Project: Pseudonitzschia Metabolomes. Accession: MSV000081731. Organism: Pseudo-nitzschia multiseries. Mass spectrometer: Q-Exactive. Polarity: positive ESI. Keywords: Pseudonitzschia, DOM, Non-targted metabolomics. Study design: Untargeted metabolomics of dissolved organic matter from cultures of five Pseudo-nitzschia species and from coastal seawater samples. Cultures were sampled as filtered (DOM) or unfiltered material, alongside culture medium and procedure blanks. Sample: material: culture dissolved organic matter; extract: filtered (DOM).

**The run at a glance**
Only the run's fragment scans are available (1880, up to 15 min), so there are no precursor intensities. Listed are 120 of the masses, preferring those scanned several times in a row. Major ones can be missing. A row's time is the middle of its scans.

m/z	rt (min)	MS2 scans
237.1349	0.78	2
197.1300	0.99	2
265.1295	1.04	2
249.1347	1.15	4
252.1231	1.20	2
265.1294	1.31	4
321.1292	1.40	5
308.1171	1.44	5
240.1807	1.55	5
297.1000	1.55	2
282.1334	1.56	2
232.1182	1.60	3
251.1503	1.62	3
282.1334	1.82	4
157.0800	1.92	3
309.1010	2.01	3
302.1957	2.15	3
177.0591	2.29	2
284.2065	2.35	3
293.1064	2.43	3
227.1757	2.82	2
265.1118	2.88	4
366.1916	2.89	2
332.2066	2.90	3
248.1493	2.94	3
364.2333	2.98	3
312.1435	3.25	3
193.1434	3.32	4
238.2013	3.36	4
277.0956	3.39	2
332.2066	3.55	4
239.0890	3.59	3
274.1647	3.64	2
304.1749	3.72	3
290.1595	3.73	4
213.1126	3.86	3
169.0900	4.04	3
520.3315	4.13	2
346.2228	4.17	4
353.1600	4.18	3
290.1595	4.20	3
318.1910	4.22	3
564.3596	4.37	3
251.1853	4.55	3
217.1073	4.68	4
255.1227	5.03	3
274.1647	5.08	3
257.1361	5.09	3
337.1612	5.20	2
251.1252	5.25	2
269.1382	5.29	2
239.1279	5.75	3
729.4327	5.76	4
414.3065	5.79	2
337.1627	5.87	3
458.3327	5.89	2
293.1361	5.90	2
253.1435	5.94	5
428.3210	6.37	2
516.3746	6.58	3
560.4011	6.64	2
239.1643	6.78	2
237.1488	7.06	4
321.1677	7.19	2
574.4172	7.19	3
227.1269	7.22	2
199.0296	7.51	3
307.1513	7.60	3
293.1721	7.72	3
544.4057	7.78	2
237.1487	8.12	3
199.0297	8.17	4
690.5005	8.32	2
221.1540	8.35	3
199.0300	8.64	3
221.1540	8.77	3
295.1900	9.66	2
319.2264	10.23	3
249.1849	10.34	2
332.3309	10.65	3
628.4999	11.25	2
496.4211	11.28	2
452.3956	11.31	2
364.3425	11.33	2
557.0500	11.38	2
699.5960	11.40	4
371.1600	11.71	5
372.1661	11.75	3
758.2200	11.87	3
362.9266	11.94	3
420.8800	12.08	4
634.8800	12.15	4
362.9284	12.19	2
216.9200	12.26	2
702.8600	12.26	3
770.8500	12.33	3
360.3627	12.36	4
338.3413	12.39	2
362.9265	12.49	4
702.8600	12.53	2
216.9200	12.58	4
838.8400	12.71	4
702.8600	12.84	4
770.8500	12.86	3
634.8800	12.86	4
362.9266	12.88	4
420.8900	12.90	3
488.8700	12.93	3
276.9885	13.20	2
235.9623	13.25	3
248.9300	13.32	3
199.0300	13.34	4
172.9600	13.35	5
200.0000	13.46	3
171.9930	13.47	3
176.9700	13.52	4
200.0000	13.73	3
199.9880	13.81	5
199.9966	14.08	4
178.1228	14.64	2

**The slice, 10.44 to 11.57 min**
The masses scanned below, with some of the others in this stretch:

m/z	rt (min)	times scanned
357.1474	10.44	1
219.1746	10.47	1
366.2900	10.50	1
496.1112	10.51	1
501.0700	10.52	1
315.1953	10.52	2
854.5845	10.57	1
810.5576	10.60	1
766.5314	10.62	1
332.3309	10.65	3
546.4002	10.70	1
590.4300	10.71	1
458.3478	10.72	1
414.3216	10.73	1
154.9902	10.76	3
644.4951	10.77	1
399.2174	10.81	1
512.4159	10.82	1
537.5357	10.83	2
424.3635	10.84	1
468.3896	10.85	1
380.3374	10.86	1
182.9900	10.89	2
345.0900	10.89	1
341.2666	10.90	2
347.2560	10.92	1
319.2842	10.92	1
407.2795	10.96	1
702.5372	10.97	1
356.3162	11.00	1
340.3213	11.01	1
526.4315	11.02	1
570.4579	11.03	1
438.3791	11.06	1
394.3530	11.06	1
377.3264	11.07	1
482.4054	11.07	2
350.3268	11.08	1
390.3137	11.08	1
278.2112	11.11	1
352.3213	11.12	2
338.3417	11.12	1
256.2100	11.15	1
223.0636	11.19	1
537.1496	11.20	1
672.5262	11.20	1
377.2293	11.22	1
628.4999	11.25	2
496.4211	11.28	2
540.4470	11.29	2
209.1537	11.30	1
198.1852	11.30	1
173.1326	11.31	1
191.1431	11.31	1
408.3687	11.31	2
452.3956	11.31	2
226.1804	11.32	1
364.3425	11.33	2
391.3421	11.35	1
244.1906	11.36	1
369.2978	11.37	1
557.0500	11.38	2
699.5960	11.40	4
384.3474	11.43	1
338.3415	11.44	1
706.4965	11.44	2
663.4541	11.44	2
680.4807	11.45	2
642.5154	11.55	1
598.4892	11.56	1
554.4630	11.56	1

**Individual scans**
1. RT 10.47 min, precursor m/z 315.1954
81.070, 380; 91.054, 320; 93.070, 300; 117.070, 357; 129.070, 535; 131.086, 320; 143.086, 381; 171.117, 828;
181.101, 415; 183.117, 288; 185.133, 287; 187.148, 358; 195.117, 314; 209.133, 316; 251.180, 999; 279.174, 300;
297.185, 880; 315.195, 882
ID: Level 3: related to the [M+H-H2O]+ ion of Gitoxigenin, CC12CCC(O)CC1CCC1C2CCC2(C)C(C3=CC(=O)OC3)C(O)CC12O, with -C3H6O (-58.0419 Da). Ion formula C20H27O3+. The link is tentative.
Fragment ions:
315.195 = C20H27O3+ precursor
297.185 = C20H25O2+
279.174 = C20H23O+
251.180 = C19H23+
209.133 = C16H17+
195.117 = C15H15+
185.133 = C14H17+
183.117 = C14H15+
181.101 = C14H13+
171.117 = C13H15+
143.086 = C11H11+
131.086 = C10H11+
129.070 = C10H9+
117.070 = C9H9+
93.070 = C7H9+
91.054 = C7H7+
81.070 = C6H9+

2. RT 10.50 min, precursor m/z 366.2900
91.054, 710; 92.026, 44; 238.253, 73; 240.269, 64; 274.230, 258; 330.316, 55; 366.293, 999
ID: Ion C23H41ClN+, likely [M]+ of C23H41ClN; structure open. Estimated probability 0.87. Class: Benzene and substituted derivatives.
Fragment ions:
366.293 = C23H41ClN+ precursor
330.316 = C23H40N+
274.230 = C16H33ClN+
240.269 = C16H34N+
238.253 = C16H32N+
92.026 = C3H7ClN+
91.054 = C7H7+
Chance of each structure for C23H41ClN [M]+:
CCCCCCCCCCCCCC(Cl)[N+](C)(C)Cc1ccccc1 (in silico) 0.11
CCCCCCCCCCCCC(Cl)C[N+](C)(C)Cc1ccccc1 (in silico) 0.04
not listed 0.85

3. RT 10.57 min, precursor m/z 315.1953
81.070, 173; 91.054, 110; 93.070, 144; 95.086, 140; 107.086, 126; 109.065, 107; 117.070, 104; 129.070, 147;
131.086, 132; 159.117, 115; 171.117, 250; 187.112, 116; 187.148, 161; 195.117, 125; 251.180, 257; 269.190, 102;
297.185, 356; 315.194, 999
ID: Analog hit: a known compound | CC1(C(=O)O)CCCC2(C)C1CCC13CC(CCC21)C1(CO)OC31 | [M+H-H2O]+ | delta -2.0157 | -H2. Ion formula C20H27O3+. Treat the relationship as a lead only.
Fragment ions:
315.194 = C20H27O3+ precursor
297.185 = C20H25O2+
269.190 = C19H25O+
251.180 = C19H23+
195.117 = C15H15+
187.112 = C13H15O+
171.117 = C13H15+
159.117 = C12H15+
131.086 = C10H11+
129.070 = C10H9+
117.070 = C9H9+
107.086 = C8H11+
95.086 = C7H11+
93.070 = C7H9+
91.054 = C7H7+
81.070 = C6H9+

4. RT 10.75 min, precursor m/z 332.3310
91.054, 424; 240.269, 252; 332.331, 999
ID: [M]+ of C23H42N: Benzyl-dimethyl-tetradecylammonium, CCCCCCCCCCCCCC[N+](C)(C)Cc1ccccc1, or an isomer much like it. Estimated probability 0.97. Class: Benzene and substituted derivatives.
Fragment ions:
332.331 = C23H42N+ precursor
240.269 = C16H34N+
91.054 = C7H7+

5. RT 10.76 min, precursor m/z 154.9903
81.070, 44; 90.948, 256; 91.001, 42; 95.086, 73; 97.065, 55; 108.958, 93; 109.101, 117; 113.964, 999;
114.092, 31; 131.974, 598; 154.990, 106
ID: Likely iron adduct ion: FeC4H7N2O+. Estimated probability 0.92.

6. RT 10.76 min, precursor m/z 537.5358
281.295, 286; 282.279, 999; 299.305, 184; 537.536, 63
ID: Ion C34H69N2O2+, likely [M+H]+ of C34H68N2O2; structure open. Estimated probability 0.99.
Fragment ions:
537.536 = C34H69N2O2+ precursor
299.305 = C18H39N2O+
282.279 = C18H36NO+
281.295 = C18H37N2+
Chance of each structure for C34H68N2O2 [M+H]+:
N-[2-(hexadecanoylamino)ethyl]hexadecanamide, CCCCCCCCCCCCCCCC(=O)NCCNC(=O)CCCCCCCCCCCCCCC 0.52
2-hexyl-N-[2-(2-hexyldecanoylamino)ethyl]decanamide, CCCCCCCCC(CCCCCC)C(=O)NCCNC(=O)C(CCCCCC)CCCCCCCC 0.04
not listed 0.44

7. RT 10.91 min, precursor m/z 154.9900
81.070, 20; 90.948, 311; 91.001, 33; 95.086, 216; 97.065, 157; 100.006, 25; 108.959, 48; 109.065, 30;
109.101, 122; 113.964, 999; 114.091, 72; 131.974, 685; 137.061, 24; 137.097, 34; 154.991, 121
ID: Likely iron adduct ion: FeC4H7N2O+. Estimated probability 0.92.

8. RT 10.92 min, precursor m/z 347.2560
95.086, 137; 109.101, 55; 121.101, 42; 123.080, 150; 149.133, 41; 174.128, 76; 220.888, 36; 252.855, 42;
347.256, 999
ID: By mass alone: 149.133 C11H17+, 123.080 C8H11O+, 121.101 C9H13+, 109.101 C8H13+, 95.086 C7H11+.

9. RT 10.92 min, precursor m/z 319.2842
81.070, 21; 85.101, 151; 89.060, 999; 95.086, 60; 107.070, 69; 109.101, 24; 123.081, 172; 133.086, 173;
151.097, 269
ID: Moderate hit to Triethylene Glycol Monododecyl Ether, CCCCCCCCCCCCOCCOCCOCCO; C18H38O4 as [M+H]+. The formula is firmer than the structure. Chain isomers are possible.
Fragment ions:
151.097 = C6H15O4+
107.070 = C4H11O3+
85.101 = C6H13+

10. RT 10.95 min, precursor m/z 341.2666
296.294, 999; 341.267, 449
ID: Appears at about the same time as scan 9, and together they fit one molecule, C18H38O4, as [M+H]+ there and [M+Na]+ here. That would make the ion C18H38NaO4+.

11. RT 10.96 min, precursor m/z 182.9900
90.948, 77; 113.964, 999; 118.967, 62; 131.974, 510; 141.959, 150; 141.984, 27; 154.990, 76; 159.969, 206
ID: Likely inorganic or metal-containing ion. Estimated probability 0.80.

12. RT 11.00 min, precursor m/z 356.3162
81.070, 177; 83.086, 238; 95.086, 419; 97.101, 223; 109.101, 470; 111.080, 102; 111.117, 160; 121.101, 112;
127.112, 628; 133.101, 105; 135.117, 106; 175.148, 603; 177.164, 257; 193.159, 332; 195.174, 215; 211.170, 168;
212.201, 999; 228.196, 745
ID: Ion formula C21H42NO3+; adduct and structure open. Estimated probability 0.94.
Fragment ions:
228.196 = C13H26NO2+
212.201 = C13H26NO+
211.170 = C13H23O2+
195.174 = C13H23O+
193.159 = C13H21O+
177.164 = C13H21+
175.148 = C13H19+
135.117 = C10H15+
133.101 = C10H13+
127.112 = C8H15O+
121.101 = C9H13+
111.117 = C8H15+
111.080 = C7H11O+
109.101 = C8H13+
97.101 = C7H13+
95.086 = C7H11+
83.086 = C6H11+
81.070 = C6H9+

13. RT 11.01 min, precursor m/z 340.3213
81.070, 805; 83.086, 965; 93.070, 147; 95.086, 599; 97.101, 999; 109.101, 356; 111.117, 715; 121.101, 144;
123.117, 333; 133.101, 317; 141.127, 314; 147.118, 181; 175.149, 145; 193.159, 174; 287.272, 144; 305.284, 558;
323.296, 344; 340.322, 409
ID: Ion formula C21H42NO2+; adduct and structure open. Estimated probability 0.99.
Fragment ions:
340.322 = C21H42NO2+ precursor
323.296 = C21H39O2+
305.284 = C21H37O+
287.272 = C21H35+
175.149 = C13H19+
147.118 = C11H15+
141.127 = C9H17O+
133.101 = C10H13+
123.117 = C9H15+
121.101 = C9H13+
111.117 = C8H15+
109.101 = C8H13+
97.101 = C7H13+
95.086 = C7H11+
93.070 = C7H9+
83.086 = C6H11+
81.070 = C6H9+

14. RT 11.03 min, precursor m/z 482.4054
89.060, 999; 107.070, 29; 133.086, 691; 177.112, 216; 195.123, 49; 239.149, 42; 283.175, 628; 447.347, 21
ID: Ion C25H56NO7+, likely [M+NH4]+ of C25H52O7; structure open. Estimated probability 0.89.
Fragment ions:
283.175 = C12H27O7+
239.149 = C10H23O6+
195.123 = C8H19O5+
Chance of each structure for C25H52O7 [M+NH4]+:
CCCCCCCCCCCCCOCCOCCOCCOCCOCCOCCO 0.27
CCCCCCCCCCCC(C)OCCOCCOCCOCCOCCOCCO (in silico) 0.08
not listed 0.65

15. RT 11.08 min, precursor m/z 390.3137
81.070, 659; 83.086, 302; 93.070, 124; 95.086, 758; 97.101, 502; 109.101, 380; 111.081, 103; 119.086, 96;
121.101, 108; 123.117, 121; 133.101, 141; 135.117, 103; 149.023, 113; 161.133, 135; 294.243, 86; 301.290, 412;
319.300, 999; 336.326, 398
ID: By mass alone: 161.133 C12H17+, 135.117 C10H15+, 133.101 C10H13+, 123.117 C9H15+, 121.101 C9H13+, 119.086 C9H11+, 111.081 C7H11O+, 109.101 C8H13+, 97.101 C7H13+, 95.086 C7H11+, 93.070 C7H9+, 83.086 C6H11+, 81.070 C6H9+.

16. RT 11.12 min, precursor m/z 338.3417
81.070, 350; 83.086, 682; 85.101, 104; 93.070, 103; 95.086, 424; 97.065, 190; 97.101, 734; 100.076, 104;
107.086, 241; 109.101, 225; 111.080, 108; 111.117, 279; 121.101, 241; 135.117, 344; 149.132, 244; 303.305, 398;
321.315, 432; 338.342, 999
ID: Ion C22H44NO+, likely [M+H]+ of C22H43NO; structure open. Estimated probability 0.97.
Fragment ions:
338.342 = C22H44NO+ precursor
321.315 = C22H41O+
303.305 = C22H39+
149.132 = C11H17+
135.117 = C10H15+
121.101 = C9H13+
111.117 = C8H15+
111.080 = C7H11O+
109.101 = C8H13+
107.086 = C8H11+
100.076 = C5H10NO+
97.101 = C7H13+
97.065 = C6H9O+
95.086 = C7H11+
93.070 = C7H9+
85.101 = C6H13+
83.086 = C6H11+
81.070 = C6H9+

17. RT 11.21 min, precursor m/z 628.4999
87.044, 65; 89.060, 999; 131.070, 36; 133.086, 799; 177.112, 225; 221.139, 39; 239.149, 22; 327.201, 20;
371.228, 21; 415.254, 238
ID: [M+NH4]+ of C32H66O10; a weak lead is CCCCCCCCCCCCCCOCCOCCOCCOCCOCCOCCOCCOCCOCCO or something close to it. Estimated probability 0.66. Class: Organooxygen compounds.
Fragment ions:
415.254 = C18H39O10+
177.112 = C8H17O4+
133.086 = C6H13O3+
89.060 = C4H9O2+
87.044 = C4H7O2+

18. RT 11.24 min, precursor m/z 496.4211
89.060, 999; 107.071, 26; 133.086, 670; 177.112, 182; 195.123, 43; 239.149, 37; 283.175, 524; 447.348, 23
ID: Ion C26H58NO7+, likely [M+NH4]+ of C26H54O7; structure open. Estimated probability 0.92.
Fragment ions:
283.175 = C12H27O7+
195.123 = C8H19O5+

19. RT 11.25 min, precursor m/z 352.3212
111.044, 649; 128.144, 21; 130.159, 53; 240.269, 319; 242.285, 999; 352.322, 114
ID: Ion formula C22H42NO2+; adduct and structure open. Estimated probability 1.00.
Fragment ions:
352.322 = C22H42NO2+ precursor
242.285 = C16H36N+
240.269 = C16H34N+
130.159 = C8H20N+
111.044 = C6H7O2+

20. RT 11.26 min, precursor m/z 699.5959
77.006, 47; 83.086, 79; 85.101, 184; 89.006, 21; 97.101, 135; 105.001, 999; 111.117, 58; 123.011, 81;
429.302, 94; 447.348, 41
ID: Best ion formula, uncertain: C42H83O5S+. Estimated probability 0.58.
Fragment ions:
123.011 = C3H7O3S+
111.117 = C8H15+
105.001 = C3H5O2S+
97.101 = C7H13+
85.101 = C6H13+
83.086 = C6H11+
77.006 = C2H5OS+
Chance of each structure for C42H82O5S [M+H]+:
octadecyl 3-(3-octadecoxy-3-oxopropyl)sulfinylpropanoate, CCCCCCCCCCCCCCCCCCOC(=O)CCS(=O)CCC(=O)OCCCCCCCCCCCCCCCCCC 0.23
CC(C)CCCCCCCCCCCCCCCOC(=O)CC[S+]([O-])CCC(=O)OCCCCCCCCCCCCCCCC(C)C (in silico) 0.03
not listed 0.74

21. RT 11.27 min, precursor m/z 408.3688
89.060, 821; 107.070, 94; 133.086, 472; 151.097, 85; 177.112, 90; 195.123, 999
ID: [M+NH4]+ of C22H46O5; a weak lead is 2-[2-[2-(2-tetradecoxyethoxy)ethoxy]ethoxy]ethanol, CCCCCCCCCCCCCCOCCOCCOCCOCCO or something close to it. Estimated probability 0.65.
Fragment ions:
195.123 = C8H19O5+
151.097 = C6H15O4+
107.070 = C4H11O3+

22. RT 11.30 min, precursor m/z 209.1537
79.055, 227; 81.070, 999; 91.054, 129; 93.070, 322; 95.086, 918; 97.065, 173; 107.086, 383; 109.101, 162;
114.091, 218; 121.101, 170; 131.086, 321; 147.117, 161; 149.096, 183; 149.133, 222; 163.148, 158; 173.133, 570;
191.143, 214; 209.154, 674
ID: Ion formula C13H21O2+; adduct and structure open. Estimated probability 1.00.
Fragment ions:
209.154 = C13H21O2+ precursor
191.143 = C13H19O+
173.133 = C13H17+
163.148 = C12H19+
149.133 = C11H17+
149.096 = C10H13O+
147.117 = C11H15+
131.086 = C10H11+
121.101 = C9H13+
109.101 = C8H13+
107.086 = C8H11+
97.065 = C6H9O+
95.086 = C7H11+
93.070 = C7H9+
91.054 = C7H7+
81.070 = C6H9+
79.055 = C6H7+

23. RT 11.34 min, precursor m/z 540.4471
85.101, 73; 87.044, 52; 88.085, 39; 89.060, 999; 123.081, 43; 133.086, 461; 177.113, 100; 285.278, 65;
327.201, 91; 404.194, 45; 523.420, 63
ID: [M+NH4]+ of C28H58O8; a weak lead is CCCCCCCCCCCCCCOCCOCCOCCOCCOCCOCCOCCO or something close to it. Estimated probability 0.59.
Fragment ions:
523.420 = C28H59O8+
327.201 = C14H31O8+
285.278 = C18H37O2+
123.081 = C8H11O+
87.044 = C4H7O2+
85.101 = C6H13+

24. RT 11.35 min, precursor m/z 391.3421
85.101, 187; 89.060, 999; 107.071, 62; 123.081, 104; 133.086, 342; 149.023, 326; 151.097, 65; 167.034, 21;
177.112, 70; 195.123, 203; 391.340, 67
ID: Appears at about the same time as scan 21, and the two masses fit one molecule, C22H46O5, as [M+NH4]+ there and [M+H]+ here. Likely 2-[2-[2-(2-tetradecoxyethoxy)ethoxy]ethoxy]ethanol, CCCCCCCCCCCCCCOCCOCCOCCOCCO or a close isomer (C22H46O5, [M+H]+). Estimated probability 0.71. Class: Organooxygen compounds.
Fragment ions:
391.340 = C22H47O5+ precursor
195.123 = C8H19O5+
151.097 = C6H15O4+
123.081 = C8H11O+
107.071 = C4H11O3+
85.101 = C6H13+

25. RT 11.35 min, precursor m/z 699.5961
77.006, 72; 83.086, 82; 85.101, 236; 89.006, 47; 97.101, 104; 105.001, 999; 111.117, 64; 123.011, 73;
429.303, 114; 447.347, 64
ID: Best ion formula, uncertain: C42H83O5S+. Estimated probability 0.58.
Fragment ions:
429.303 = C24H45O4S+
123.011 = C3H7O3S+
111.117 = C8H15+
105.001 = C3H5O2S+
97.101 = C7H13+
89.006 = C3H5OS+
85.101 = C6H13+
83.086 = C6H11+
77.006 = C2H5OS+
Chance of each structure for C42H82O5S [M+H]+:
octadecyl 3-(3-octadecoxy-3-oxopropyl)sulfinylpropanoate, CCCCCCCCCCCCCCCCCCOC(=O)CCS(=O)CCC(=O)OCCCCCCCCCCCCCCCCCC 0.23
CC(C)CCCCCCCCCCCCCCCOC(=O)CC[S+]([O-])CCC(=O)OCCCCCCCCCCCCCCCC(C)C (in silico) 0.03
not listed 0.74

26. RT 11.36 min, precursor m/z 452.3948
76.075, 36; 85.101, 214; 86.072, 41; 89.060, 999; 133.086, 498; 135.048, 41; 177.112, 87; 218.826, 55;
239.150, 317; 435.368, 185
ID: Likely CCCCCCCCCCCCCCOCCOCCOCCOCCOCCO or a close isomer (C24H50O6, [M+NH4]+). Estimated probability 0.73.
Fragment ions:
435.368 = C24H51O6+
239.150 = C10H23O6+
85.101 = C6H13+

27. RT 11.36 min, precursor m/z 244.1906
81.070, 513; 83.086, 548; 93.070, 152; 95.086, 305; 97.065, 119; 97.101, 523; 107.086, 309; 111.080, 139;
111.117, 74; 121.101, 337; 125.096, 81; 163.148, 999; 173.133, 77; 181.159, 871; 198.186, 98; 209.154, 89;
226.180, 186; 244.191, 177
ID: Ion formula C13H26NO3+; adduct and structure open. Estimated probability 1.00.
Fragment ions:
244.191 = C13H26NO3+ precursor
226.180 = C13H24NO2+
209.154 = C13H21O2+
198.186 = C12H24NO+
181.159 = C12H21O+
173.133 = C13H17+
163.148 = C12H19+
125.096 = C8H13O+
121.101 = C9H13+
111.117 = C8H15+
111.080 = C7H11O+
107.086 = C8H11+
97.101 = C7H13+
97.065 = C6H9O+
95.086 = C7H11+
93.070 = C7H9+
83.086 = C6H11+
81.070 = C6H9+

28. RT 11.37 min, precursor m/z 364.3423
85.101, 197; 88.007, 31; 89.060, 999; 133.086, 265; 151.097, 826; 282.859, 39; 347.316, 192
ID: [M+NH4]+ of C20H42O4; a weak lead is 2-[2-(2-tetradecoxyethoxy)ethoxy]ethanol, CCCCCCCCCCCCCCOCCOCCOCCO or something close to it. Estimated probability 0.61.
Fragment ions:
347.316 = C20H43O4+
151.097 = C6H15O4+
85.101 = C6H13+

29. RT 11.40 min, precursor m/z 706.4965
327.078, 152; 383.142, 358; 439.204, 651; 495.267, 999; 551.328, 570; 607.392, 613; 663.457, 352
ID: Tentative formulas, best first: C44H69NO4P+ 0.10.

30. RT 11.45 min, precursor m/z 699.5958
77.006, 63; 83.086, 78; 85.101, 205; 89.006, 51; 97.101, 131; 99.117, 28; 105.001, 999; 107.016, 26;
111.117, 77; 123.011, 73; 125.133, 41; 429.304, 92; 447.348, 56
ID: Best ion formula, uncertain: C42H83O5S+. Estimated probability 0.58.
Fragment ions:
429.304 = C24H45O4S+
125.133 = C9H17+
123.011 = C3H7O3S+
111.117 = C8H15+
105.001 = C3H5O2S+
97.101 = C7H13+
89.006 = C3H5OS+
85.101 = C6H13+
83.086 = C6H11+
77.006 = C2H5OS+
Chance of each structure for C42H82O5S [M+H]+:
octadecyl 3-(3-octadecoxy-3-oxopropyl)sulfinylpropanoate, CCCCCCCCCCCCCCCCCCOC(=O)CCS(=O)CCC(=O)OCCCCCCCCCCCCCCCCCC 0.23
CC(C)CCCCCCCCCCCCCCCOC(=O)CC[S+]([O-])CCC(=O)OCCCCCCCCCCCCCCCC(C)C (in silico) 0.03
not listed 0.74

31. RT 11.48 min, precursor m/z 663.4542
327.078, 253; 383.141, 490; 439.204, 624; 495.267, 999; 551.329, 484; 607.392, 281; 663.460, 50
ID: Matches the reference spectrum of Tris(2,4-di-tert-butylphenyl)phosphate. Formula C42H63O4P, ion [M+H]+, structure CC(C)(C)c1ccc(OP(=O)(Oc2ccc(C(C)(C)C)cc2C(C)(C)C)Oc2ccc(C(C)(C)C)cc2C(C)(C)C)c(C(C)(C)C)c1.
Fragment ions:
663.460 = C42H64O4P+ precursor
607.392 = C38H56O4P+
551.329 = C34H48O4P+
495.267 = C30H40O4P+
439.204 = C26H32O4P+
383.141 = C22H24O4P+

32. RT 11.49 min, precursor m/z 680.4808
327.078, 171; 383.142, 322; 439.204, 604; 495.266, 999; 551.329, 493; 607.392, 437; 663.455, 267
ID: Appears at about the same time as scan 31, and the two masses fit one molecule, C42H63O4P, as [M+H]+ there and [M+NH4]+ here. Likely Tris(2,4-di-tert-butylphenyl)phosphate, CC(C)(C)c1ccc(OP(=O)(Oc2ccc(C(C)(C)C)cc2C(C)(C)C)Oc2ccc(C(C)(C)C)cc2C(C)(C)C)c(C(C)(C)C)c1 (C42H63O4P, [M+NH4]+). Estimated probability 0.84.
Fragment ions:
663.455 = C42H64O4P+
607.392 = C38H56O4P+
551.329 = C34H48O4P+
495.266 = C30H40O4P+
439.204 = C26H32O4P+
383.142 = C22H24O4P+
327.078 = C18H16O4P+
Chance of each structure for C42H63O4P [M+NH4]+:
Tris(2,4-di-tert-butylphenyl)phosphate, CC(C)(C)c1ccc(OP(=O)(Oc2ccc(C(C)(C)C)cc2C(C)(C)C)Oc2ccc(C(C)(C)C)cc2C(C)(C)C)c(C(C)(C)C)c1 0.84
not listed 0.16

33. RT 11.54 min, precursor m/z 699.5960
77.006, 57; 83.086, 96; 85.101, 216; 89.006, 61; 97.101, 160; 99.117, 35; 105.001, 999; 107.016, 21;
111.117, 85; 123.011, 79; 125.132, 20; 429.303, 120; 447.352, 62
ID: Best ion formula, uncertain: C42H83O5S+. Estimated probability 0.58.
Fragment ions:
447.352 = C25H51O4S+
429.303 = C24H45O4S+
123.011 = C3H7O3S+
111.117 = C8H15+
105.001 = C3H5O2S+
97.101 = C7H13+
89.006 = C3H5OS+
85.101 = C6H13+
83.086 = C6H11+
77.006 = C2H5OS+
Chance of each structure for C42H82O5S [M+H]+:
octadecyl 3-(3-octadecoxy-3-oxopropyl)sulfinylpropanoate, CCCCCCCCCCCCCCCCCCOC(=O)CCS(=O)CCC(=O)OCCCCCCCCCCCCCCCCCC 0.23
CC(C)CCCCCCCCCCCCCCCOC(=O)CC[S+]([O-])CCC(=O)OCCCCCCCCCCCCCCCC(C)C (in silico) 0.03
not listed 0.74

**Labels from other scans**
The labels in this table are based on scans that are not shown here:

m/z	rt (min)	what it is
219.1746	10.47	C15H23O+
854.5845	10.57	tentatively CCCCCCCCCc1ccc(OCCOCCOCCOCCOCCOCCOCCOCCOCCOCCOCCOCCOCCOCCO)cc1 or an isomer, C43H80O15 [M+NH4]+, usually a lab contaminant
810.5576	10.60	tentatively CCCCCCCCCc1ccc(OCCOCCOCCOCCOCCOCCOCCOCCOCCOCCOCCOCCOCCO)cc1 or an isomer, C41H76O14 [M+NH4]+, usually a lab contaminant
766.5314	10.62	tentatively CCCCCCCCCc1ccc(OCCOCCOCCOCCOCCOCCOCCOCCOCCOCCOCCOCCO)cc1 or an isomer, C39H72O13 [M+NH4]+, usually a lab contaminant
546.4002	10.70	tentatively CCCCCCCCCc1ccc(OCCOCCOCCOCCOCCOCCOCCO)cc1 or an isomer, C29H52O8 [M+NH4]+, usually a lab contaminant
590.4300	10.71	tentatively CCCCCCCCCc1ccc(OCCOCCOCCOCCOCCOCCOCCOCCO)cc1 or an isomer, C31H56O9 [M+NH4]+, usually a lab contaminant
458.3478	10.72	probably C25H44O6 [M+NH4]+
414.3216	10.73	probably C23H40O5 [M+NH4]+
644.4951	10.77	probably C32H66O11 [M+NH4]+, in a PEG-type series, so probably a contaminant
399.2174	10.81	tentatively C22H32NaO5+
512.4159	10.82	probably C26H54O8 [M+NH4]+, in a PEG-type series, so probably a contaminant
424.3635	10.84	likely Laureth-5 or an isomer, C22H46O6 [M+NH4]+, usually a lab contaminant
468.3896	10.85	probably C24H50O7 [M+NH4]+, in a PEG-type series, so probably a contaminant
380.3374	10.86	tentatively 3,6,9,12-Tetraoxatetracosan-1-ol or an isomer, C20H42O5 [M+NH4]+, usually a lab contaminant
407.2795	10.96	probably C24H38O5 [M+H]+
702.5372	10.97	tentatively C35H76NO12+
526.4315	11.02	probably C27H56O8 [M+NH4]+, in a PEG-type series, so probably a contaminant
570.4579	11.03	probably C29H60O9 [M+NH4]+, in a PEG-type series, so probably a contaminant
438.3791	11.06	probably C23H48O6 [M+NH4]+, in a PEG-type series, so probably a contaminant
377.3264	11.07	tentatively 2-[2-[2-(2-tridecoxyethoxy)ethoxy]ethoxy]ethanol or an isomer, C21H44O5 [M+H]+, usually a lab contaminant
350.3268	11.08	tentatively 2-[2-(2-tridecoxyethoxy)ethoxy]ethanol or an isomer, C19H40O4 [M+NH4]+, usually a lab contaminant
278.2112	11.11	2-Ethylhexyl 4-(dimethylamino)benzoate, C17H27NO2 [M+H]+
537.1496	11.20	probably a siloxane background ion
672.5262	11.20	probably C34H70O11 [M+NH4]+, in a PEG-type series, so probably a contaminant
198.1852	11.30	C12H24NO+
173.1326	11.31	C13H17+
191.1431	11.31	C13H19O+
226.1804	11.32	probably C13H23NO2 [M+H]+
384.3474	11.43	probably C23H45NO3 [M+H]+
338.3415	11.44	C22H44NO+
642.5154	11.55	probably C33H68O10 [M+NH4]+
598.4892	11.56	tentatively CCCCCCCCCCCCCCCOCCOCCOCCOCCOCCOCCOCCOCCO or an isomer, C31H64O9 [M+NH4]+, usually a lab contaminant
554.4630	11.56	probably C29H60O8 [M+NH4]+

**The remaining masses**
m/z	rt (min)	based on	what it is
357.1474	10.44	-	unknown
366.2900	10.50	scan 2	probably C23H41ClN [M]+
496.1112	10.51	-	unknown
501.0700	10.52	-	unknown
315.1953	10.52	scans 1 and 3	C20H27O3+
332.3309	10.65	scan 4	Benzyl-dimethyl-tetradecylammonium or an isomer, C23H42N [M]+, usually a lab contaminant
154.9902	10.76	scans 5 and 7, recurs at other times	probably an iron adduct ion (perhaps background, or a peak's tail)
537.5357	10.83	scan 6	probably C34H68N2O2 [M+H]+
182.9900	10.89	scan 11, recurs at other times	probably an inorganic or metal-containing ion (perhaps background, or a peak's tail)
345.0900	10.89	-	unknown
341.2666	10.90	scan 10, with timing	probably [M+Na]+ of the molecule that gives 319.2842 (tentatively Triethylene Glycol Monododecyl Ether or an isomer), usually a lab contaminant
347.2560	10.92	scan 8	unknown
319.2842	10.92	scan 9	tentatively Triethylene Glycol Monododecyl Ether or an isomer, C18H38O4 [M+H]+, usually a lab contaminant
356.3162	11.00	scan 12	C21H42NO3+
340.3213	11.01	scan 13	C21H42NO2+
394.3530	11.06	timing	probably [M+NH4]+ of the molecule that gives 377.3264 (C21H44O5), usually a lab contaminant
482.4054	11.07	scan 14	probably C25H52O7 [M+NH4]+, in a PEG-type series, so probably a contaminant
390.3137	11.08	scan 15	unknown
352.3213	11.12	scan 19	C22H42NO2+
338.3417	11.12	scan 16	probably C22H43NO [M+H]+
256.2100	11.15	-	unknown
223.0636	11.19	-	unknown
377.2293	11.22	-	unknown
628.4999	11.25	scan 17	tentatively CCCCCCCCCCCCCCOCCOCCOCCOCCOCCOCCOCCOCCOCCO or an isomer, C32H66O10 [M+NH4]+, usually a lab contaminant
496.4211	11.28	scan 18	probably C26H54O7 [M+NH4]+, in a PEG-type series, so probably a contaminant
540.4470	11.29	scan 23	tentatively CCCCCCCCCCCCCCOCCOCCOCCOCCOCCOCCOCCO or an isomer, C28H58O8 [M+NH4]+, usually a lab contaminant
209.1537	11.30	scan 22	C13H21O2+
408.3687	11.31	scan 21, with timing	probably [M+NH4]+ of the molecule that gives 391.3421 (C22H46O5), usually a lab contaminant
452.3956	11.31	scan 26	likely CCCCCCCCCCCCCCOCCOCCOCCOCCOCCO or an isomer, C24H50O6 [M+NH4]+, usually a lab contaminant
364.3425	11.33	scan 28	tentatively 2-[2-(2-tetradecoxyethoxy)ethoxy]ethanol or an isomer, C20H42O4 [M+NH4]+, usually a lab contaminant
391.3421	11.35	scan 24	likely 2-[2-[2-(2-tetradecoxyethoxy)ethoxy]ethoxy]ethanol or an isomer, C22H46O5 [M+H]+, usually a lab contaminant
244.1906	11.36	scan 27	C13H26NO3+
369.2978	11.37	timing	probably [M+Na]+ of the molecule that gives 364.3425 (tentatively 2-[2-(2-tetradecoxyethoxy)ethoxy]ethanol or an isomer), usually a lab contaminant
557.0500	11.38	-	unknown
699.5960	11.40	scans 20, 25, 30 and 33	tentatively C42H83O5S+
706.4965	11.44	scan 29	unknown
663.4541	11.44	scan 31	putatively Tris(2,4-di-tert-butylphenyl)phosphate, C42H63O4P [M+H]+, usually a lab contaminant
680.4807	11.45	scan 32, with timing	probably [M+NH4]+ of the molecule that gives 663.4541 (putatively Tris(2,4-di-tert-butylphenyl)phosphate), usually a lab contaminant

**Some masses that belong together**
- At 10.92 min, 2 masses probably come from one molecule, tentatively Triethylene Glycol Monododecyl Ether or an isomer (C18H38O4), usually a lab contaminant: 319.2842 [M+H]+ and 341.2666 [M+Na]+.
- At 11.07 min, 2 masses probably come from one molecule, tentatively 2-[2-[2-(2-tridecoxyethoxy)ethoxy]ethoxy]ethanol or an isomer (C21H44O5), usually a lab contaminant: 377.3264 [M+H]+ and 394.3530 [M+NH4]+.
- At 11.33 min, 2 masses probably come from one molecule, tentatively 2-[2-(2-tetradecoxyethoxy)ethoxy]ethanol or an isomer (C20H42O4), usually a lab contaminant: 364.3425 [M+NH4]+ and 369.2978 [M+Na]+.
- At 11.35 min, 2 masses probably come from one molecule, likely 2-[2-[2-(2-tetradecoxyethoxy)ethoxy]ethoxy]ethanol or an isomer (C22H46O5), usually a lab contaminant: 391.3421 [M+H]+ and 408.3687 [M+NH4]+.
- At 11.44 min, 2 masses probably come from one molecule, putatively Tris(2,4-di-tert-butylphenyl)phosphate (C42H63O4P), usually a lab contaminant: 663.4541 [M+H]+ and 680.4807 [M+NH4]+.